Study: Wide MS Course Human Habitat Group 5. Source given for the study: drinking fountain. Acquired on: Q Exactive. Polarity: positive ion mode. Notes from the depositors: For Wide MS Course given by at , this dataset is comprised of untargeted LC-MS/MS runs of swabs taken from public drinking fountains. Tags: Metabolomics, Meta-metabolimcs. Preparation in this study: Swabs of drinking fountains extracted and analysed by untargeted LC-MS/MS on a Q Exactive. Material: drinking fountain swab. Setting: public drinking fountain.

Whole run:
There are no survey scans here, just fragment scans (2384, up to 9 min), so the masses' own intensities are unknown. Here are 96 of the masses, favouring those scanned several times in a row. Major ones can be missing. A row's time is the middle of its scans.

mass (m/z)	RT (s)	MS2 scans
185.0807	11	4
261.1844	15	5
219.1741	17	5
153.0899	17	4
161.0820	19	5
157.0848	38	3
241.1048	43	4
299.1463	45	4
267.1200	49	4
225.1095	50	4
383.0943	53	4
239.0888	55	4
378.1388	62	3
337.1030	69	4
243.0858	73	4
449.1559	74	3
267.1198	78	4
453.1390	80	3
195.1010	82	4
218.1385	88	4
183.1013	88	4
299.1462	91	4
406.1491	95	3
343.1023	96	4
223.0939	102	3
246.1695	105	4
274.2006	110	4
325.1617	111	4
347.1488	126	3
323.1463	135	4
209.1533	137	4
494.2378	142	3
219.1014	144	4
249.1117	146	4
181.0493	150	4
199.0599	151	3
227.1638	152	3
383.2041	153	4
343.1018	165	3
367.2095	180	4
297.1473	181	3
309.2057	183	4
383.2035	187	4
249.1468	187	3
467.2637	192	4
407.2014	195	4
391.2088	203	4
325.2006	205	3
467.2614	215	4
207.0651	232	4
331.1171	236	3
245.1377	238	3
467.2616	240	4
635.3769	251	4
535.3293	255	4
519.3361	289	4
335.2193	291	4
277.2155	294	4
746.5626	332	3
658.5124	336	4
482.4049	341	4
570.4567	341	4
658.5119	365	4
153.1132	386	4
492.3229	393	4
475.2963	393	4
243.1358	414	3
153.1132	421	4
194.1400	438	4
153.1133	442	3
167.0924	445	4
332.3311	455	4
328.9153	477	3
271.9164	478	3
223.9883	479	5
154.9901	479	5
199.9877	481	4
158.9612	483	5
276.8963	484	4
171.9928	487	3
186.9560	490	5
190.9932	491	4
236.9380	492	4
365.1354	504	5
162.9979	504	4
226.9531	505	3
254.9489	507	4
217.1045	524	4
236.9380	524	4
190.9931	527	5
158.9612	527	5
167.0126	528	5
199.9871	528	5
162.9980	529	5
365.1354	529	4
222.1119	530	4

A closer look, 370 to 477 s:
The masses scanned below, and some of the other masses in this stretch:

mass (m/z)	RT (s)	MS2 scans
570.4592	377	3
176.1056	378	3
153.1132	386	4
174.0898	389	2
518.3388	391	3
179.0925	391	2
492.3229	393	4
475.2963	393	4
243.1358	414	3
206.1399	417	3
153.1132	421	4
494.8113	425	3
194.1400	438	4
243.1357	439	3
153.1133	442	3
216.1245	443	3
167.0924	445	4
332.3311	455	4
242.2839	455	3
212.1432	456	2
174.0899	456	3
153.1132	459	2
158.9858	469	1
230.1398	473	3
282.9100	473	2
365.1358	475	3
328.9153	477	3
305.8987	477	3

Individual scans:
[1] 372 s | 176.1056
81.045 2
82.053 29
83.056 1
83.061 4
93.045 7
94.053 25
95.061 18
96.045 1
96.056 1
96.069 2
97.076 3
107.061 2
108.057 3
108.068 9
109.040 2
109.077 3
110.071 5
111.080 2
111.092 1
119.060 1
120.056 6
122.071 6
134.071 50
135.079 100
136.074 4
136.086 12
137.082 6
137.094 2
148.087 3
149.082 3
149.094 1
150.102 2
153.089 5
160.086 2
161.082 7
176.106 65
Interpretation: Small ions: 161.082 C8H9N4+, 137.082 C6H9N4+, 134.071 C7H8N3+, 122.071 C6H8N3+, 120.056 C6H6N3+. Formula: undetermined. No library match.

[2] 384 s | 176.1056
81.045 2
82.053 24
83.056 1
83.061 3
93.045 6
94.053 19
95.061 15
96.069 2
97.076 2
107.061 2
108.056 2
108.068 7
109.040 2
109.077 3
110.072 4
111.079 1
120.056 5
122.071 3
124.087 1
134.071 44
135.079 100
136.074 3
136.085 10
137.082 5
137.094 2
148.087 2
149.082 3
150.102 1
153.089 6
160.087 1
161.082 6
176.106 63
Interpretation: Small ions: 161.082 C8H9N4+, 134.071 C7H8N3+. Formula: undetermined. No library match.

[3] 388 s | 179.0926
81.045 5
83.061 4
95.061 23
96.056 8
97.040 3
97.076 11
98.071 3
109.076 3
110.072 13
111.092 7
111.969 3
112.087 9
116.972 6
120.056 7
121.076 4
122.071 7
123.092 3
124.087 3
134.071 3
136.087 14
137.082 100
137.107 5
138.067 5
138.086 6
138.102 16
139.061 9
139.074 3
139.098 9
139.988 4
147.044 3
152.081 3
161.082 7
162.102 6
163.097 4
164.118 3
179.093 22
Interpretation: Losses from the precursor: C2H2O to 137.082, HNCO to 136.087. C8H11N4O+; most likely C8H10N4O as [M+H]+. No structure assigned. Estimated probability 0.84.

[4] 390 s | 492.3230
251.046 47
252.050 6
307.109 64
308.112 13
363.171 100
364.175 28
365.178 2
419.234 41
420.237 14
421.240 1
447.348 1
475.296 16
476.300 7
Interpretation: Losses from the precursor: NH3 to 475.296. Tentatively bis(2,4-ditert-butylphenyl) hydrogen phosphate, CC(C)(C)c1ccc(OP(=O)(O)Oc2ccc(C(C)(C)C)cc2C(C)(C)C)c(C(C)(C)C)c1 (C28H43O4P, [M+NH4]+). Estimated probability 0.64.
Structure candidates for C28H43O4P [M+NH4]+, most likely first: bis(2,4-ditert-butylphenyl) hydrogen phosphate, CC(C)(C)c1ccc(OP(=O)(O)Oc2ccc(C(C)(C)C)cc2C(C)(C)C)c(C(C)(C)C)c1: 0.64; bis(2,6-ditert-butylphenyl) hydrogen phosphate, CC(C)(C)c1cccc(C(C)(C)C)c1OP(=O)(O)Oc1c(C(C)(C)C)cccc1C(C)(C)C: 0.04; bis(3,5-ditert-butylphenyl) hydrogen phosphate, CC(C)(C)c1cc(OP(=O)(O)Oc2cc(C(C)(C)C)cc(C(C)(C)C)c2)cc(C(C)(C)C)c1: 0.03; not listed: 0.29

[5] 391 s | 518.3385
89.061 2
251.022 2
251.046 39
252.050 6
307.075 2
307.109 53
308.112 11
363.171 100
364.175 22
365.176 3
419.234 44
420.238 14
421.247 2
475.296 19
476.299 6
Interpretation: Ion formula probably C30H49NO4P+. Estimated probability 0.70.

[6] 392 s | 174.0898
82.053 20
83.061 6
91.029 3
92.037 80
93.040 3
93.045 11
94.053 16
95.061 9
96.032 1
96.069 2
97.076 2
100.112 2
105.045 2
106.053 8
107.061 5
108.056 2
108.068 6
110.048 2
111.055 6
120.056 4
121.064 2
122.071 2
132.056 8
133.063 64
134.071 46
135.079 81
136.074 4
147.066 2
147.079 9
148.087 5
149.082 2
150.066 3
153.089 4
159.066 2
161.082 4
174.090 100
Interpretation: Losses from the precursor: HCN to 147.079. Small ions: 161.082 C8H9N4+, 134.071 C7H8N3+, 132.056 C7H6N3+, 107.061 C6H7N2+, 95.061 C5H7N2+. Formula: undetermined. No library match.

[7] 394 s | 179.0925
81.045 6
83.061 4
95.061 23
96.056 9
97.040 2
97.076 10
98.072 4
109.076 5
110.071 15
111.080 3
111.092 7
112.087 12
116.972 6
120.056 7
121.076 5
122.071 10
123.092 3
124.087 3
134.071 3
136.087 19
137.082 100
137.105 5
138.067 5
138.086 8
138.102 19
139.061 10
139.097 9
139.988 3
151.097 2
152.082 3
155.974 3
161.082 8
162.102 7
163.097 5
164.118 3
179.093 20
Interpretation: Losses from the precursor: C2H2O to 137.082, HNCO to 136.087. C8H11N4O+; most likely C8H10N4O as [M+H]+. No structure assigned. Estimated probability 0.83.

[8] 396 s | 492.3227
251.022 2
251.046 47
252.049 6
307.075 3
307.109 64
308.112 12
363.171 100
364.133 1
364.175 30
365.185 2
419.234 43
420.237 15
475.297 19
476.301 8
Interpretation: Losses from the precursor: NH3 to 475.297. Tentatively bis(2,4-ditert-butylphenyl) hydrogen phosphate, CC(C)(C)c1ccc(OP(=O)(O)Oc2ccc(C(C)(C)C)cc2C(C)(C)C)c(C(C)(C)C)c1 (C28H43O4P, [M+NH4]+). Estimated probability 0.64.
Structure candidates for C28H43O4P [M+NH4]+, most likely first: bis(2,4-ditert-butylphenyl) hydrogen phosphate, CC(C)(C)c1ccc(OP(=O)(O)Oc2ccc(C(C)(C)C)cc2C(C)(C)C)c(C(C)(C)C)c1: 0.64; bis(2,6-ditert-butylphenyl) hydrogen phosphate, CC(C)(C)c1cccc(C(C)(C)C)c1OP(=O)(O)Oc1c(C(C)(C)C)cccc1C(C)(C)C: 0.04; bis(3,5-ditert-butylphenyl) hydrogen phosphate, CC(C)(C)c1cc(OP(=O)(O)Oc2cc(C(C)(C)C)cc(C(C)(C)C)c2)cc(C(C)(C)C)c1: 0.03; not listed: 0.29

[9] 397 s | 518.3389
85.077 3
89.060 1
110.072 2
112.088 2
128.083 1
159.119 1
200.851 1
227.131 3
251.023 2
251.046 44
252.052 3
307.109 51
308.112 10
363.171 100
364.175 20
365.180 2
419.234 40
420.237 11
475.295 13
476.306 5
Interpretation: Ion formula probably C30H49NO4P+. Estimated probability 0.70.

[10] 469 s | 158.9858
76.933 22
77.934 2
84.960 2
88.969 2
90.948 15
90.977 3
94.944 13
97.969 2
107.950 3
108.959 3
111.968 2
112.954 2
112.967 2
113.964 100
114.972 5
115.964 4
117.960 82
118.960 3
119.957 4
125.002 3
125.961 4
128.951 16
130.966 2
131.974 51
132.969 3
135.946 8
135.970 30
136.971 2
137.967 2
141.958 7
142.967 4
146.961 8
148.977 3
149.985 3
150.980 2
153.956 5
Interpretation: Reads as inorganic or metal-containing ion. Estimated probability 0.80.

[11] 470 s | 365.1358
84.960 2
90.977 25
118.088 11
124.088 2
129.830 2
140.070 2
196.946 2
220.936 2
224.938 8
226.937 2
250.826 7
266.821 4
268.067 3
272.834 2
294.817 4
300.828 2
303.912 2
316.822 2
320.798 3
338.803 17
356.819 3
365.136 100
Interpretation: Ion formula C20H22NaO5+; adduct and structure open. This ion alone may not settle the call.

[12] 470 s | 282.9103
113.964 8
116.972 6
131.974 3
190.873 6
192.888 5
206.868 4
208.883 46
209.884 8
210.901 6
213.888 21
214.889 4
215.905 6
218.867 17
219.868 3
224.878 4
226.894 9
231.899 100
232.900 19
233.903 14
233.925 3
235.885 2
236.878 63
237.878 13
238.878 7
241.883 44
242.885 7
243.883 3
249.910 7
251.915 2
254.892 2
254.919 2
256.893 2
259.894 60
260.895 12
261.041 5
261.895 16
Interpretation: Reads as inorganic or metal-containing ion. Estimated probability 0.80.

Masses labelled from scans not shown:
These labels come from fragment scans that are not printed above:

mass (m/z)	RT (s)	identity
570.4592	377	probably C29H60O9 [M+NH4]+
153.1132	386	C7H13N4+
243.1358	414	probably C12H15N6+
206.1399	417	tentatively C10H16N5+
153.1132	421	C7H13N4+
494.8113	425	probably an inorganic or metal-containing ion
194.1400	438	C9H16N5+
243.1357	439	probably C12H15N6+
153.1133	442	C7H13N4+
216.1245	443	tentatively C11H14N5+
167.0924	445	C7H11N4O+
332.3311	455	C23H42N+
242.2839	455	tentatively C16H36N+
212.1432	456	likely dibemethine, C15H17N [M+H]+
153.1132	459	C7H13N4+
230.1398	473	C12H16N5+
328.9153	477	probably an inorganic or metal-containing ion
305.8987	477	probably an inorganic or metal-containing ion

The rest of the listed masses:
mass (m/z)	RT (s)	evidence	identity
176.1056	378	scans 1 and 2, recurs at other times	no label (perhaps background, or a peak's tail)
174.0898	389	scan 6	no label
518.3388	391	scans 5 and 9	tentatively C30H49NO4P+
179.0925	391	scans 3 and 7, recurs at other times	probably C8H10N4O [M+H]+ (perhaps background, or a peak's tail)
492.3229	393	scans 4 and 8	tentatively bis(2,4-ditert-butylphenyl) hydrogen phosphate, C28H43O4P [M+NH4]+, usually a lab contaminant
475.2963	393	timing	probably [M+H]+ of the molecule that gives 492.3229 (C28H43O4P), usually a lab contaminant
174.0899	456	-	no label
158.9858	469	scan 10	probably an inorganic or metal-containing ion
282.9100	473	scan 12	probably an inorganic or metal-containing ion
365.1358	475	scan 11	probably C20H22NaO5+

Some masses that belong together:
- At 393 s, 2 masses probably come from one molecule, tentatively bis(2,4-ditert-butylphenyl) hydrogen phosphate (C28H43O4P), usually a lab contaminant: 492.3229 [M+NH4]+ and 475.2963 [M+H]+.